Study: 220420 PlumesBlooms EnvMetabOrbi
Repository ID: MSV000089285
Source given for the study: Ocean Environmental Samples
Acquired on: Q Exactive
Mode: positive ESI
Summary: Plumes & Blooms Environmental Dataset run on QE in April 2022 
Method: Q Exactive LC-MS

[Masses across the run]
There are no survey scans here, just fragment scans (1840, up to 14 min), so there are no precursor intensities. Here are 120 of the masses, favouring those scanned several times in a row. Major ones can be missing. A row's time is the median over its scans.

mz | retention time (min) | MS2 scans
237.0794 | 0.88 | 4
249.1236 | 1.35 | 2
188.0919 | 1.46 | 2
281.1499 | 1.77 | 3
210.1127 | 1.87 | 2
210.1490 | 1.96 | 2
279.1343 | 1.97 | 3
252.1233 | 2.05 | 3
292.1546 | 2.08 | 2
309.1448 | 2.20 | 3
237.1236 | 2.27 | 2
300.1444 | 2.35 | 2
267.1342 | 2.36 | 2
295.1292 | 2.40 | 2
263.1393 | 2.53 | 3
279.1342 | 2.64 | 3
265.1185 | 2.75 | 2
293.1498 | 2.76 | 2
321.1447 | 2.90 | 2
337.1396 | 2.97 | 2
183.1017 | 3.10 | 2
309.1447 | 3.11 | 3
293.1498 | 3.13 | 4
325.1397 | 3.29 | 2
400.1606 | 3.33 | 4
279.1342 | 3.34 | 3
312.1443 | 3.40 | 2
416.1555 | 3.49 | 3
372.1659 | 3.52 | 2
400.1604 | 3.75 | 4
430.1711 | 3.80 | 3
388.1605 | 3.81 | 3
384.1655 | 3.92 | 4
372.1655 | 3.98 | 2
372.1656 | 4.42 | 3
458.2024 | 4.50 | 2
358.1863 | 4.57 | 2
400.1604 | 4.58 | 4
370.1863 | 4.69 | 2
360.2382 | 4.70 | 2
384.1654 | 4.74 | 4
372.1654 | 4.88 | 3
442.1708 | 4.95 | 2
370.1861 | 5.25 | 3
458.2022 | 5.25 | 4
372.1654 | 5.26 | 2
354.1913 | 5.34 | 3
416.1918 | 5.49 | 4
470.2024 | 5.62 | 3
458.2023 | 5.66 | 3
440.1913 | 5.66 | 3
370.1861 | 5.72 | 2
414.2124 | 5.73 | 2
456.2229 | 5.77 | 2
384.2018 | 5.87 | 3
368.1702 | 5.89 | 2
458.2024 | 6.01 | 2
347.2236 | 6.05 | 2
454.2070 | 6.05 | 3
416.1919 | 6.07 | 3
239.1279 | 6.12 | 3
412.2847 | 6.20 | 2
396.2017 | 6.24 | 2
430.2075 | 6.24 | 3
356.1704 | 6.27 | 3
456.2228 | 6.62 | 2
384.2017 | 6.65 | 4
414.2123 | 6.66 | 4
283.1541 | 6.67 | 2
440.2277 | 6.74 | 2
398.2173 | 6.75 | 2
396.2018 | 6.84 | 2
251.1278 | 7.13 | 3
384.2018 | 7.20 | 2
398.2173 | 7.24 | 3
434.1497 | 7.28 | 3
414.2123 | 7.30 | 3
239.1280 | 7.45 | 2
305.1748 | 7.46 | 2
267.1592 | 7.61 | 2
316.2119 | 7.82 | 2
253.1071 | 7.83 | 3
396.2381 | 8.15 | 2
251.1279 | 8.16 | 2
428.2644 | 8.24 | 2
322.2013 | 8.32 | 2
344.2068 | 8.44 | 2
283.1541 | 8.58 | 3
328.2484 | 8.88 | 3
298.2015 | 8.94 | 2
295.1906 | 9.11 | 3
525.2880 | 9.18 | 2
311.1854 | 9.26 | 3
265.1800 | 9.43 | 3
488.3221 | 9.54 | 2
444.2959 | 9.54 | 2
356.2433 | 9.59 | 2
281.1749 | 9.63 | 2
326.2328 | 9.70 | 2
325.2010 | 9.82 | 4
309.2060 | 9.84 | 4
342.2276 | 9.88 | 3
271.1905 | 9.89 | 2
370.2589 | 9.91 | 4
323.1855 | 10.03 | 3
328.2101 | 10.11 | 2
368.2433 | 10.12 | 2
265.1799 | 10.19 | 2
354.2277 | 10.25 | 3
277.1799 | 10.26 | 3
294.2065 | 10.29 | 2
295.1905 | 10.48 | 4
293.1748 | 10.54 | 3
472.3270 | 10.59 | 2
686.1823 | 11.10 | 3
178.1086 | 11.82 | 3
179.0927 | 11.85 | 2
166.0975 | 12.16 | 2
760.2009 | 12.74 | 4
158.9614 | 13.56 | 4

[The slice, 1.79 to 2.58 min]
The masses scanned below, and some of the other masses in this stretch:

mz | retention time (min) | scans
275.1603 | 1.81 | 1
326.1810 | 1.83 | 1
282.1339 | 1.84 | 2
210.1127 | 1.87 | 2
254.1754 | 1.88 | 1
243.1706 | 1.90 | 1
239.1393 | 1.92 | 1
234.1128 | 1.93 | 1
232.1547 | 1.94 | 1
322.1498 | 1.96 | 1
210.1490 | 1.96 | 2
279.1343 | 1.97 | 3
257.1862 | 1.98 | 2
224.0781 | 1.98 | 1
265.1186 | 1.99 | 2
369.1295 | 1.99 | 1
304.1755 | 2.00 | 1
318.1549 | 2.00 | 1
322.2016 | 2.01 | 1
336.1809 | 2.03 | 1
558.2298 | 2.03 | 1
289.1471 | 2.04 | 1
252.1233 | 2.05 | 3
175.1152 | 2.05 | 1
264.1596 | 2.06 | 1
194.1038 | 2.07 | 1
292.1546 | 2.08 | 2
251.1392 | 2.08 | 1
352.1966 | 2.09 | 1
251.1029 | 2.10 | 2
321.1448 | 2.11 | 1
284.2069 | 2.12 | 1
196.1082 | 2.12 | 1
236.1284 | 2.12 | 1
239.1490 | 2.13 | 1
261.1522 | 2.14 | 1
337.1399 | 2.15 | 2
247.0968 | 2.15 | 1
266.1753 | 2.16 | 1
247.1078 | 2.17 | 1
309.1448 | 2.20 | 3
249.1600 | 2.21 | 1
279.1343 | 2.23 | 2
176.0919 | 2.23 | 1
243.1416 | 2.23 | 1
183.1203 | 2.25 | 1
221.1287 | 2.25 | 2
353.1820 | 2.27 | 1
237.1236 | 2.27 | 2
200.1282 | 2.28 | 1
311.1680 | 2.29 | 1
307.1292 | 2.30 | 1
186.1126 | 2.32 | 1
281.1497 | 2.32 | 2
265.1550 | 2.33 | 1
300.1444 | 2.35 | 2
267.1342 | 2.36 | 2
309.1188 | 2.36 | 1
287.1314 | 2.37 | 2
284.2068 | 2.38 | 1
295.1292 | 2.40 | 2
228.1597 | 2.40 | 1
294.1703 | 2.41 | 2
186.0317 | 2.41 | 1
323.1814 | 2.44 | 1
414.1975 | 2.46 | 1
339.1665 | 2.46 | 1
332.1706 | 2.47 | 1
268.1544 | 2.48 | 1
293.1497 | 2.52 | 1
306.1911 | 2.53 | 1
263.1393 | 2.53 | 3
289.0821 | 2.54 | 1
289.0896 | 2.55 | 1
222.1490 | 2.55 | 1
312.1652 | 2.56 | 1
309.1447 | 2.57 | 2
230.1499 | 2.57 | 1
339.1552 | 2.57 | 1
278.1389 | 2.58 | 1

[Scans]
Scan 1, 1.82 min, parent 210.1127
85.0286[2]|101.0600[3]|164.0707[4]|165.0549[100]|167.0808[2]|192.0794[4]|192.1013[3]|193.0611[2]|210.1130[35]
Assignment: Ion formula C11H16NO3+; adduct and structure open. (p = 1.00).
Assigned peaks:
- 165.0549 C9H9O3+ (loss of C2H7N)
- 210.1130 C11H16NO3+ precursor

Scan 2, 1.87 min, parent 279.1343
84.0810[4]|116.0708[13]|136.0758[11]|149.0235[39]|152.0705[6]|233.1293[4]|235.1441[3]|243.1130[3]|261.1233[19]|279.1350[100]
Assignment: Ion formula C14H19N2O4+; adduct and structure open. (p = 0.99).
Assigned peaks:
- 84.0810 C5H10N+
- 116.0708 C5H10NO2+
- 136.0758 C8H10NO+
- 149.0235 C8H5O3+
- 152.0705 C8H10NO2+
- 233.1293 C13H17N2O2+ (loss of CH2O2)
- 235.1441 C13H19N2O2+ (loss of CO2)
- 243.1130 C14H15N2O2+ (loss of 2 H2O)
- 261.1233 C14H17N2O3+ (loss of H2O)
- 279.1350 C14H19N2O4+ precursor

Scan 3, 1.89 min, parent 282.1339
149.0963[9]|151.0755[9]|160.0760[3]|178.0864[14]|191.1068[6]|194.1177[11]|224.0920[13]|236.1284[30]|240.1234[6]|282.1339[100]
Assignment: C14H20NO5+; most likely C14H19NO5 as [M+H]+. No structure assigned. (p = 0.96).
Structure candidates for C14H19NO5 [M+H]+, most likely first:
- CC(=O)C=CC=C(C)C1CNC(C(=O)O)C1CC(=O)O (in silico), p=0.22
- other, p=0.78
Assigned peaks:
- 149.0963 C10H13O+
- 151.0755 C9H11O2+
- 160.0760 C10H10NO+
- 178.0864 C10H12NO2+
- 191.1068 C12H15O2+ (loss of C2H5NO3)
- 194.1177 C11H16NO2+ (loss of C3H4O3)
- 224.0920 C11H14NO4+ (loss of C3H6O)
- 236.1284 C13H18NO3+ (loss of CH2O2)
- 240.1234 C12H18NO4+ (loss of C2H2O)
- 282.1339 C14H20NO5+ precursor

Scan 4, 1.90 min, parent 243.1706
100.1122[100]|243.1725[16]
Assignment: Tentative composition C12H23N2O3+. (p = 0.54).
Assigned peaks:
- 100.1122 C6H14N+
- 243.1725 C12H23N2O3+ precursor

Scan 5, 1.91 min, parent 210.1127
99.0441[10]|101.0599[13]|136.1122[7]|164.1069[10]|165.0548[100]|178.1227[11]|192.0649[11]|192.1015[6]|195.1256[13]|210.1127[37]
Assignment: Ion formula C11H16NO3+; adduct and structure open. (p = 1.00).
Assigned peaks:
- 99.0441 C5H7O2+
- 101.0599 C5H9O2+
- 136.1122 C9H14N+ (loss of C2H2O3)
- 164.1069 C10H14NO+ (loss of CH2O2)
- 165.0548 C9H9O3+ (loss of C2H7N)
- 192.1015 C11H14NO2+ (loss of H2O)
- 210.1127 C11H16NO3+ precursor

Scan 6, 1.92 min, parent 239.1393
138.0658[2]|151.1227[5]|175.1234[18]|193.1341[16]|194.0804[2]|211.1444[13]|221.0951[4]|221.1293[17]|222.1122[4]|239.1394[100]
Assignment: Ion formula C12H19N2O3+; adduct and structure open. (p = 0.99).
Assigned peaks:
- 151.1227 C9H15N2+ (loss of C3H4O3)
- 175.1234 C11H15N2+ (loss of CH2O2 + H2O)
- 193.1341 C11H17N2O+ (loss of CH2O2)
- 194.0804 C10H12NO3+ (loss of C2H7N)
- 211.1444 C11H19N2O2+ (loss of CO)
- 221.1293 C12H17N2O2+ (loss of H2O)
- 222.1122 C12H16NO3+ (loss of NH3)
- 239.1394 C12H19N2O3+ precursor

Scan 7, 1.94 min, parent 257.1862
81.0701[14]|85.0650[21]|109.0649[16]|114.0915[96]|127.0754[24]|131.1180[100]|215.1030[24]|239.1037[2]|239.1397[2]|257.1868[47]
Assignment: Tentative composition C13H25N2O3+. (p = 0.69).
Assigned peaks:
- 81.0701 C6H9+
- 85.0650 C5H9O+
- 109.0649 C7H9O+
- 114.0915 C6H12NO+
- 127.0754 C7H11O2+
- 131.1180 C6H15N2O+
- 257.1868 C13H25N2O3+ precursor

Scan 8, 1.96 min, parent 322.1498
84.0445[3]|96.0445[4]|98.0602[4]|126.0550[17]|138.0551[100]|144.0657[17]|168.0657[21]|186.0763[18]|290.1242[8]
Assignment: C13H24NO8+; most likely C13H23NO8 as [M+H]+. No structure assigned. (p = 0.99). Likely class: Organooxygen compounds.
Assigned peaks:
- 96.0445 C5H6NO+
- 98.0602 C5H8NO+
- 126.0550 C6H8NO2+
- 138.0551 C7H8NO2+
- 144.0657 C6H10NO3+
- 168.0657 C8H10NO3+
- 186.0763 C8H12NO4+
- 290.1242 C12H20NO7+ (loss of CH4O)

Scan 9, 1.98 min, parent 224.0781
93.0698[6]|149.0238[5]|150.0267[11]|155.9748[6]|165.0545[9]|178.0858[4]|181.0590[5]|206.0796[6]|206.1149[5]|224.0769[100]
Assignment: By mass alone: 93.0698 C7H9+.

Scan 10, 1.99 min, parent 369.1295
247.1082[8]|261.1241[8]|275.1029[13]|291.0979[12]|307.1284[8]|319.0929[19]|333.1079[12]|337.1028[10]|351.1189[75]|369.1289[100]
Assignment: C16H21N2O8+; most likely C16H20N2O8 as [M+H]+. No structure assigned. (p = 0.84).
Assigned peaks:
- 247.1082 C13H15N2O3+
- 261.1241 C14H17N2O3+
- 275.1029 C14H15N2O4+ (loss of C2H6O4)
- 291.0979 C14H15N2O5+ (loss of C2H6O3)
- 307.1284 C15H19N2O5+ (loss of CH2O3)
- 319.0929 C15H15N2O6+
- 333.1079 C16H17N2O6+ (loss of 2 H2O)
- 337.1028 C15H17N2O7+ (loss of CH4O)
- 351.1189 C16H19N2O7+ (loss of H2O)
- 369.1289 C16H21N2O8+ precursor

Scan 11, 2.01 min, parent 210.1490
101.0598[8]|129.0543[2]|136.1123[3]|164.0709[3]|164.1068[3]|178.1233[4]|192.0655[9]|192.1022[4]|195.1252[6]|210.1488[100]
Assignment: Tentative composition C12H20NO2+. (p = 0.72).
Assigned peaks:
- 101.0598 C5H9O2+
- 136.1123 C9H14N+ (loss of C3H6O2)
- 164.1068 C10H14NO+ (loss of C2H6O)
- 178.1233 C11H16NO+ (loss of CH4O)
- 195.1252 C11H17NO2+•
- 210.1488 C12H20NO2+ precursor

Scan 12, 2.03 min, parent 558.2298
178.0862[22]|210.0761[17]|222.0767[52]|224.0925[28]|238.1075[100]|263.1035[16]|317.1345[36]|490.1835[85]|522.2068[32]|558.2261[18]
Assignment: Not annotated.

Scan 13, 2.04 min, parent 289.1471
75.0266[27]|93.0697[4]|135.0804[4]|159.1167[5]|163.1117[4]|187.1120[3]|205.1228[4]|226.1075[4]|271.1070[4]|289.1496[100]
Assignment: Candidate ion formulas, none certain: C14H25O4S+ 0.60. Top candidate: [M+H]+ of C14H24O4S. Assuming C14H25O4S+: assigned product ions: 205.1228 C13H17O2+, 187.1120 C13H15O+, 163.1117 C11H15O+, 159.1167 C12H15+, 135.0804 C9H11O+, 93.0697 C7H9+, 75.0266 C3H7S+.

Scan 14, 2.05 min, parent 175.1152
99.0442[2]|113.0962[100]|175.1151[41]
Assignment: Ion formula C9H19OS+; adduct and structure open. (p = 0.94).
Assigned peaks:
- 113.0962 C7H13O+ (loss of C2H6S)
- 175.1151 C9H19OS+ precursor

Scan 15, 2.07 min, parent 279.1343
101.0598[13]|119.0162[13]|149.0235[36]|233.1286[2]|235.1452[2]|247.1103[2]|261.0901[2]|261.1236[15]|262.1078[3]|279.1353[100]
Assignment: Tentative composition C14H19N2O4+. (p = 0.59).
Assigned peaks:
- 101.0598 C5H9O2+
- 149.0235 C8H5O3+
- 233.1286 C13H17N2O2+ (loss of CH2O2)
- 235.1452 C13H19N2O2+ (loss of CO2)
- 261.1236 C14H17N2O3+ (loss of H2O)
- 262.1078 C14H16NO4+ (loss of NH3)
- 279.1353 C14H19N2O4+ precursor

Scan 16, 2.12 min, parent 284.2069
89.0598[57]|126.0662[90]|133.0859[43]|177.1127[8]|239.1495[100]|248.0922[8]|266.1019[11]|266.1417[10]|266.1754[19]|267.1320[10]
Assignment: C12H30NO6+; most likely C12H26O6 as [M+NH4]+. No structure assigned. This scan alone may not settle the call. (p = 0.86).
Structure candidates for C12H26O6 [M+NH4]+, most likely first:
- 3,6,9,12,15-Pentaoxaheptadecan-1-ol, CCOCCOCCOCCOCCOCCO, p=0.49
- other, p=0.51
Assigned peaks:
- 89.0598 C4H9O2+
- 133.0859 C6H13O3+
- 239.1495 C10H23O6+ (loss of C2H7N)

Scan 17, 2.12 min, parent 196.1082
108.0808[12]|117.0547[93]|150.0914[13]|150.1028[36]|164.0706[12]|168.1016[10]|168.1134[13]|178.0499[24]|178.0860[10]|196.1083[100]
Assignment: Mass differences fit CO to 168.1134, CH2O2 to 150.1028. By mass alone: 168.1134 C8H14N3O+, 150.1028 C8H12N3+, 150.0914 C9H12NO+, 117.0547 C5H9O3+, 108.0808 C7H10N+.

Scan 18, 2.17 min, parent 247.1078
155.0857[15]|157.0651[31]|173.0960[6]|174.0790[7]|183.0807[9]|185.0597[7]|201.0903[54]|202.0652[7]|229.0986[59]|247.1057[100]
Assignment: By mass alone: 155.0857 C12H11+.

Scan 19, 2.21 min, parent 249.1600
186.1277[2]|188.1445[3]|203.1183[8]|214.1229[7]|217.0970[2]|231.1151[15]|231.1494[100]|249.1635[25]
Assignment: C14H21N2O2+; most likely C14H20N2O2 as [M+H]+. No structure assigned. (p = 0.73).
Assigned peaks:
- 203.1183 C12H15N2O+ (loss of C2H6O)
- 214.1229 C14H16NO+ (loss of H2O + NH3)
- 231.1494 C14H19N2O+ (loss of H2O)

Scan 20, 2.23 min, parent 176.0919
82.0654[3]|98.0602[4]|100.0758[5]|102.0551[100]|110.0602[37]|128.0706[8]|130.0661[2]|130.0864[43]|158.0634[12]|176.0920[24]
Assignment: Ion formula C7H14NO4+; adduct and structure open. (p = 1.00).
Assigned peaks:
- 98.0602 C5H8NO+ (loss of C2H6O3)
- 100.0758 C5H10NO+ (loss of C2H4O3)
- 102.0551 C4H8NO2+ (loss of C3H6O2)
- 110.0602 C6H8NO+
- 128.0706 C6H10NO2+ (loss of CH4O2)
- 130.0864 C6H12NO2+ (loss of CH2O2)
- 176.0920 C7H14NO4+ precursor

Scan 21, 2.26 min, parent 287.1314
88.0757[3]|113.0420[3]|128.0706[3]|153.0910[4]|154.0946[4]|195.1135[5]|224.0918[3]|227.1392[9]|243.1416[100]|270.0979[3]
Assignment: Mass differences fit CO2 to 243.1416. Candidate ion formulas, none certain: C14H23O4S+ 0.12.

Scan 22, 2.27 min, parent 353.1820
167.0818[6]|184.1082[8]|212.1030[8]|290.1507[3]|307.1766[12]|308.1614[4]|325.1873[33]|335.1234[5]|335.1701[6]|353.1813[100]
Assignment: Ion formula C16H25N4O5+; adduct and structure open. (p = 1.00).
Assigned peaks:
- 167.0818 C8H11N2O2+
- 184.1082 C8H14N3O2+
- 212.1030 C9H14N3O3+
- 290.1507 C15H20N3O3+ (loss of CH5NO2)
- 307.1766 C15H23N4O3+ (loss of CH2O2)
- 308.1614 C15H22N3O4+ (loss of CH3NO)
- 325.1873 C15H25N4O4+ (loss of CO)
- 353.1813 C16H25N4O5+ precursor

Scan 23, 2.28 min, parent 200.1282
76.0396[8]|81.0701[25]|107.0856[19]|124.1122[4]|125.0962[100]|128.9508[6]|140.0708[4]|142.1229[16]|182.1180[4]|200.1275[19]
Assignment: Ion formula C10H18NO3+; adduct and structure open. (p = 0.99).
Assigned peaks:
- 76.0396 C2H6NO2+
- 81.0701 C6H9+
- 107.0856 C8H11+ (loss of C2H7NO3)
- 124.1122 C8H14N+ (loss of C2H4O3)
- 125.0962 C8H13O+ (loss of C2H5NO2)
- 142.1229 C8H16NO+ (loss of C2H2O2)
- 200.1275 C10H18NO3+ precursor

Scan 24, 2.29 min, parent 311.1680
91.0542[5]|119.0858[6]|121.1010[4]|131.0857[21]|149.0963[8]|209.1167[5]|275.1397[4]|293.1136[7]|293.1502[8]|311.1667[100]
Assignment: By mass alone: 149.0963 C10H13O+, 131.0857 C10H11+, 121.1010 C9H13+, 119.0858 C9H11+, 91.0542 C7H7+.

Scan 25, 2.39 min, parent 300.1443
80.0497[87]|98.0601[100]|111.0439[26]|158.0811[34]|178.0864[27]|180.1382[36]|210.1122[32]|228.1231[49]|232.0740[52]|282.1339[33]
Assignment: Mass differences fit H2O to 282.1339. By mass alone: 158.0811 C7H12NO3+, 111.0439 C6H7O2+, 98.0601 C5H8NO+, 80.0497 C5H6N+.

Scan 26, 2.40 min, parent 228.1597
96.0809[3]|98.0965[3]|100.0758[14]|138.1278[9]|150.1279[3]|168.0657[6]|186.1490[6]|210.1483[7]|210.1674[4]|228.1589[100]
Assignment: C12H22NO3+; most likely C12H21NO3 as [M+H]+. No structure assigned. (p = 0.83).
Assigned peaks:
- 96.0809 C6H10N+
- 98.0965 C6H12N+
- 100.0758 C5H10NO+
- 138.1278 C9H16N+ (loss of C3H6O3)
- 150.1279 C10H16N+ (loss of C2H6O3)
- 186.1490 C10H20NO2+ (loss of C2H2O)
- 210.1483 C12H20NO2+ (loss of H2O)
- 228.1589 C12H22NO3+ precursor

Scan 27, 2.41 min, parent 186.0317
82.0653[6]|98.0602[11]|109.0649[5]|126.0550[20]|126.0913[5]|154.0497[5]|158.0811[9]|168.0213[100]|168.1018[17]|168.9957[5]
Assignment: Tentative composition C8H9ClNO2+. (p = 0.54).
Assigned peaks:
- 82.0653 C5H8N+
- 98.0602 C5H8NO+ (loss of C3HClO)
- 109.0649 C7H9O+ (loss of CClNO)
- 126.0550 C6H8NO2+ (loss of C2HCl)
- 168.0213 C8H7ClNO+ (loss of H2O)

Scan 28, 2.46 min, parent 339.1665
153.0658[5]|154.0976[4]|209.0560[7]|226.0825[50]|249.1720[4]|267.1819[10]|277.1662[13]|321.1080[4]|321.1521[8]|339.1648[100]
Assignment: Tentative composition C15H23N4O5+. (p = 0.81).
Assigned peaks:
- 153.0658 C7H9N2O2+
- 154.0976 C7H12N3O+
- 209.0560 C9H9N2O4+
- 226.0825 C9H12N3O4+
- 249.1720 C13H21N4O+ (loss of C2H2O4)
- 267.1819 C13H23N4O2+ (loss of C2O3)
- 277.1662 C14H21N4O2+ (loss of CH2O3)
- 339.1648 C15H23N4O5+ precursor

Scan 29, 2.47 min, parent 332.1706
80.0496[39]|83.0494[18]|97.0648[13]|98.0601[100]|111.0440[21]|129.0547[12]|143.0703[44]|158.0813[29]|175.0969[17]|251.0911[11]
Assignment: Ion formula C15H26NO7+; adduct and structure open. (p = 0.97).
Assigned peaks:
- 80.0496 C5H6N+
- 83.0494 C5H7O+
- 97.0648 C6H9O+
- 98.0601 C5H8NO+
- 111.0440 C6H7O2+
- 129.0547 C6H9O3+
- 143.0703 C7H11O3+
- 158.0813 C7H12NO3+
- 175.0969 C8H15O4+
- 251.0911 C13H15O5+

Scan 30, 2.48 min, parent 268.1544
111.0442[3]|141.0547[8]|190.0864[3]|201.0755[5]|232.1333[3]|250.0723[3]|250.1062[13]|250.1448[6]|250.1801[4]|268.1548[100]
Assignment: Tentative composition C14H22NO4+. (p = 0.80).
Assigned peaks:
- 111.0442 C6H7O2+
- 141.0547 C7H9O3+
- 190.0864 C11H12NO2+
- 232.1333 C14H18NO2+ (loss of 2 H2O)
- 250.1448 C14H20NO3+ (loss of H2O)
- 268.1548 C14H22NO4+ precursor

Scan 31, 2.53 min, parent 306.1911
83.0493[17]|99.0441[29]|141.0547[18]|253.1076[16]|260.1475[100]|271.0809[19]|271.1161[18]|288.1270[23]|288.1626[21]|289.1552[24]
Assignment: By mass alone: 99.0441 C5H7O2+, 83.0493 C5H7O+.

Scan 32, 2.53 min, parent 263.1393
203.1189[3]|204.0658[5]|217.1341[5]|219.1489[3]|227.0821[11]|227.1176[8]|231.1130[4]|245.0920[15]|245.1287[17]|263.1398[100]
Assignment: Tentative composition C14H19N2O3+. (p = 0.90).
Assigned peaks:
- 203.1189 C12H15N2O+ (loss of C2H4O2)
- 204.0658 C11H10NO3+ (loss of C3H9N)
- 217.1341 C13H17N2O+ (loss of CH2O2)
- 219.1489 C13H19N2O+ (loss of CO2)
- 227.1176 C14H15N2O+ (loss of 2 H2O)
- 231.1130 C13H15N2O2+ (loss of CH4O)
- 245.1287 C14H17N2O2+ (loss of H2O)
- 263.1398 C14H19N2O3+ precursor

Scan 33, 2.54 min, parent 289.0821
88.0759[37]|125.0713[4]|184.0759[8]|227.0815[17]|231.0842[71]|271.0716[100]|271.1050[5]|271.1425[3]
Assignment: Mass differences fit H2O to 271.0716. By mass alone: 88.0759 C4H10NO+.

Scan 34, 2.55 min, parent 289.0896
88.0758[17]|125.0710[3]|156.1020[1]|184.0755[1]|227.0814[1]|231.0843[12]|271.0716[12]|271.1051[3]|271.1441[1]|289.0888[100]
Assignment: Ion formula C10H18NaO8+; adduct and structure open. Another ion of the same compound would help confirm this.

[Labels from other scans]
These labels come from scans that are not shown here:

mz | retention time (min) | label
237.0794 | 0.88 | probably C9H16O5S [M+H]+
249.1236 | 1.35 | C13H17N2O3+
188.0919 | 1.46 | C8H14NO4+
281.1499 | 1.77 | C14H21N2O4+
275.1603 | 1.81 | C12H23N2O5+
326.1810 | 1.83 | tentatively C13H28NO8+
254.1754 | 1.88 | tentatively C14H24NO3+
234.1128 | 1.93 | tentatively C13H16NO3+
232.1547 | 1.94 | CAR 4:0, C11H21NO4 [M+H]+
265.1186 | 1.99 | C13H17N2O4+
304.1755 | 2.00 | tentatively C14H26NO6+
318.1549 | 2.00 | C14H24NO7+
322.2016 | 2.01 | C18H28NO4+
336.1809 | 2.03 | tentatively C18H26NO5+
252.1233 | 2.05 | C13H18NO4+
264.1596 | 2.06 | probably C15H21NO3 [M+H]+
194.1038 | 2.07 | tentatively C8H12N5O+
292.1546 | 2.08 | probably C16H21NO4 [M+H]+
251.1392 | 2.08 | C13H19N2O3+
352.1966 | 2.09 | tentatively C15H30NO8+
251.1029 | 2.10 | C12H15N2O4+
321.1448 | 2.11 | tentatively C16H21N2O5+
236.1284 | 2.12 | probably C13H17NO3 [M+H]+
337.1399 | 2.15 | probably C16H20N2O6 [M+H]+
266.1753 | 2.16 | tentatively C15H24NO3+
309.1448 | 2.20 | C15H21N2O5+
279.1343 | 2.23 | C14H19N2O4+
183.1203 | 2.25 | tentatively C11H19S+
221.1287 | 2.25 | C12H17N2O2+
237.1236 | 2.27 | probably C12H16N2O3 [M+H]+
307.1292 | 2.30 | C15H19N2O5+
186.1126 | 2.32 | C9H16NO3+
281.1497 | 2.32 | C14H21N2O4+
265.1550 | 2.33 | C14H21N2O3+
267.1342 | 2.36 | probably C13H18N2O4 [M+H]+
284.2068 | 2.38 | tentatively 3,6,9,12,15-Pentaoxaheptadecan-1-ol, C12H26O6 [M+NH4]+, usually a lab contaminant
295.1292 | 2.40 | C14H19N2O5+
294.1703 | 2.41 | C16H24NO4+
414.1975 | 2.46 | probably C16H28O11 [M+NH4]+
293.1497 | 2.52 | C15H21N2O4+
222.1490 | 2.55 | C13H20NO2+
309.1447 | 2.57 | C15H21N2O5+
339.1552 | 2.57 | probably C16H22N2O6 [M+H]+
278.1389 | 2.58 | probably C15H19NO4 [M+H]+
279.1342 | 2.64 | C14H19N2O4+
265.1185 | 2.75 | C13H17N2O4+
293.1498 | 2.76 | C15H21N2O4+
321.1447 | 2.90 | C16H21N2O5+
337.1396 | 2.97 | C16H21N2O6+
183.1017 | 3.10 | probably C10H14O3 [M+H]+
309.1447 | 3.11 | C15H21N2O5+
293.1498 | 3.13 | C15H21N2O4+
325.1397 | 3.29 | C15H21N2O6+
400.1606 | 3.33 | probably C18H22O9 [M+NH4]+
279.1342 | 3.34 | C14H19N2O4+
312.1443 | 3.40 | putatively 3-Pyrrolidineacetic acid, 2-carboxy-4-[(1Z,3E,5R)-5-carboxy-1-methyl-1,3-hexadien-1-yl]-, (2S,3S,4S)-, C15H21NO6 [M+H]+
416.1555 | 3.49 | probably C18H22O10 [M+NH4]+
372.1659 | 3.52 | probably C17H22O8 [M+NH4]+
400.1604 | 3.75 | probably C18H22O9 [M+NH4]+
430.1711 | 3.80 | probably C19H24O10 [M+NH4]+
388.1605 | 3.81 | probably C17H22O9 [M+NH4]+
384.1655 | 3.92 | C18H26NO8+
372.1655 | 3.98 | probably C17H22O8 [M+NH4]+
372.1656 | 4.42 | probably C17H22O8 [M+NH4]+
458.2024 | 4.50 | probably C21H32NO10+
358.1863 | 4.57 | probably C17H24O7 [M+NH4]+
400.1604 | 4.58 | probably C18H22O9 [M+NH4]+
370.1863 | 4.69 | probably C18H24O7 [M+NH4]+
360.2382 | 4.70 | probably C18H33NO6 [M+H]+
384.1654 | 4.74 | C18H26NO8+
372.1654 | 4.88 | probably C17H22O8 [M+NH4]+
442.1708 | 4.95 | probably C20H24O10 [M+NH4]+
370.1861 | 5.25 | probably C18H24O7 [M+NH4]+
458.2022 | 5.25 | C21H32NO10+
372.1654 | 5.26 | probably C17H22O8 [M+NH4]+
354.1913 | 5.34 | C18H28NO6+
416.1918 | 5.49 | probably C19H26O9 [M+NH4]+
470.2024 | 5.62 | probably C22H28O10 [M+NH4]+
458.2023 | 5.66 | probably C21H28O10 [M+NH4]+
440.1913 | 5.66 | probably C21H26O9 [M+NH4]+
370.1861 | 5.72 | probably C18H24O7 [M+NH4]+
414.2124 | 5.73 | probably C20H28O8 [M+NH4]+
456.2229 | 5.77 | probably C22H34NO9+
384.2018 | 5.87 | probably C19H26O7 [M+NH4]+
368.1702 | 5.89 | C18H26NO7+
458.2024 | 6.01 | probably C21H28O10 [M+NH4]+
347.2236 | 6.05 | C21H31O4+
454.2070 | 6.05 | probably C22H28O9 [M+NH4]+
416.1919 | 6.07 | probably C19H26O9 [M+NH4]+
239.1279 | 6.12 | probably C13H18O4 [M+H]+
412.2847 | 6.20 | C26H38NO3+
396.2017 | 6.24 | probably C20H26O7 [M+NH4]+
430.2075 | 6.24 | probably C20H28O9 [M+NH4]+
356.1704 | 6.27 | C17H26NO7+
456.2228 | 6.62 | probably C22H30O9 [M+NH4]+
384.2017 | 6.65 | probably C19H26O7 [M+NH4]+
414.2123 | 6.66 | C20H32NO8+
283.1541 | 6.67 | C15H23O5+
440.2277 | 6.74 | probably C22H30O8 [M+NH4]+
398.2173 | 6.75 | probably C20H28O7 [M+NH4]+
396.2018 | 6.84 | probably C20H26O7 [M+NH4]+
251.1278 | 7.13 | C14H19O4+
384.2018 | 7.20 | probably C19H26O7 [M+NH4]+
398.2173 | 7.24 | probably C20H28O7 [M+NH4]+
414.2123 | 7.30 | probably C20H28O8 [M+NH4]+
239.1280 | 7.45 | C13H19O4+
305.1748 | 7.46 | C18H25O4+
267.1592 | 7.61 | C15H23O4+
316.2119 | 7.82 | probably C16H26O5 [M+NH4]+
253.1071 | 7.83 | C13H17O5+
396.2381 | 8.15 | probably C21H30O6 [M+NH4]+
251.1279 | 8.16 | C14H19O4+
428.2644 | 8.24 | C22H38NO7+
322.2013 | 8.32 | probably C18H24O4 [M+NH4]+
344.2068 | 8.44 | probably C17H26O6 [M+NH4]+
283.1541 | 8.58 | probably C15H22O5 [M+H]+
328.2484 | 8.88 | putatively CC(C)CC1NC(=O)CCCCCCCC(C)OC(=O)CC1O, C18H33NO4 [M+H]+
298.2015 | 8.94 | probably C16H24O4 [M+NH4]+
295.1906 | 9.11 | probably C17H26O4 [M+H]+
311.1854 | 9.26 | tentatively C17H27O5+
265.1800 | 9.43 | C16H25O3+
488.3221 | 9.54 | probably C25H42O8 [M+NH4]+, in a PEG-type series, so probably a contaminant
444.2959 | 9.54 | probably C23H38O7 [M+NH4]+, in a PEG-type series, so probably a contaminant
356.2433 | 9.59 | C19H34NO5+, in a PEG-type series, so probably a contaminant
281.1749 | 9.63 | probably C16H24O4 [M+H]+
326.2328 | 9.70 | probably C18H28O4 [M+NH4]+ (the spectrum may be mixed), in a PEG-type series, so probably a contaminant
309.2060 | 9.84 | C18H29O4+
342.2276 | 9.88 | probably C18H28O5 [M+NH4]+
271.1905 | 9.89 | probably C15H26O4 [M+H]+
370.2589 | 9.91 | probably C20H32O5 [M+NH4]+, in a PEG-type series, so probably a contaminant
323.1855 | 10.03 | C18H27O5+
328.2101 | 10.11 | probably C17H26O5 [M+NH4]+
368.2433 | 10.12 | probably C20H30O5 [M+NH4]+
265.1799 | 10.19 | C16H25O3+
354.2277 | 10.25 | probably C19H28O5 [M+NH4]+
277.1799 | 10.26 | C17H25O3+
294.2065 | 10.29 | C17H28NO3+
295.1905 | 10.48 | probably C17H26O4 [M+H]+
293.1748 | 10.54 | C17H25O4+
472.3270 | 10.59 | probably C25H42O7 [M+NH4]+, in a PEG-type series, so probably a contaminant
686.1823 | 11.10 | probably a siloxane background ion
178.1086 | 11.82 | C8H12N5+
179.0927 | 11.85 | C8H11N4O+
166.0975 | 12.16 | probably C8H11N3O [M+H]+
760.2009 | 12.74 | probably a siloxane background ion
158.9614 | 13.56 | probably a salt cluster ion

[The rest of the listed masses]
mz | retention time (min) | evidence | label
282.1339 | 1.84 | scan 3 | probably C14H19NO5 [M+H]+
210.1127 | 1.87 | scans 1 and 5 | C11H16NO3+
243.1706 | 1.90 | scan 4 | tentatively C12H23N2O3+
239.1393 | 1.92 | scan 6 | C12H19N2O3+
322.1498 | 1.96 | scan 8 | probably C13H23NO8 [M+H]+
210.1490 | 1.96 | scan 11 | tentatively C12H20NO2+
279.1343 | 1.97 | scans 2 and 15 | C14H19N2O4+
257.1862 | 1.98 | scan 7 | tentatively C13H25N2O3+
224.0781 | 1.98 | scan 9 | unassigned
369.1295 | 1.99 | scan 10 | probably C16H20N2O8 [M+H]+
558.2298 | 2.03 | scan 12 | unassigned
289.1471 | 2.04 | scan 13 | unassigned
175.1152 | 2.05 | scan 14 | C9H19OS+
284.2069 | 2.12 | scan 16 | probably C12H26O6 [M+NH4]+
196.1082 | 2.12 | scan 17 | unassigned
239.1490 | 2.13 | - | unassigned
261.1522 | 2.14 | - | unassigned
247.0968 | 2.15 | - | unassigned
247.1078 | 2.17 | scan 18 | unassigned
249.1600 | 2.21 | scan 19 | probably C14H20N2O2 [M+H]+
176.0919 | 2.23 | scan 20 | C7H14NO4+
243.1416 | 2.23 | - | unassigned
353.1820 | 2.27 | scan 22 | C16H25N4O5+
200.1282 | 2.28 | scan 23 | C10H18NO3+
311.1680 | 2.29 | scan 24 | unassigned
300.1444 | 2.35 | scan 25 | unassigned
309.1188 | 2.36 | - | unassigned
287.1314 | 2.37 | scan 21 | unassigned
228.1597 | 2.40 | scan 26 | probably C12H21NO3 [M+H]+
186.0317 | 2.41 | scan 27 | tentatively C8H9ClNO2+
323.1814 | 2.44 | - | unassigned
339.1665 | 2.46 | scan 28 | tentatively C15H23N4O5+
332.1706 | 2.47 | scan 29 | C15H26NO7+
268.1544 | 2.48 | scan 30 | tentatively C14H22NO4+
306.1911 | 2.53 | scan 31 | unassigned
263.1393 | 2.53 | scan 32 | tentatively C14H19N2O3+
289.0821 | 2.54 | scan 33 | unassigned
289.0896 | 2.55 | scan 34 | probably C10H18NaO8+
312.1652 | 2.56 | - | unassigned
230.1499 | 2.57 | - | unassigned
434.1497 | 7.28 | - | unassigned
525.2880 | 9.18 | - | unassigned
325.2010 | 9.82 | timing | probably [M+H]+ of the molecule that gives 342.2276 (C18H28O5)

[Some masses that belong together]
- At 9.88 min, 2 masses probably come from one molecule, C18H28O5: 342.2276 [M+NH4]+ and 325.2010 [M+H]+.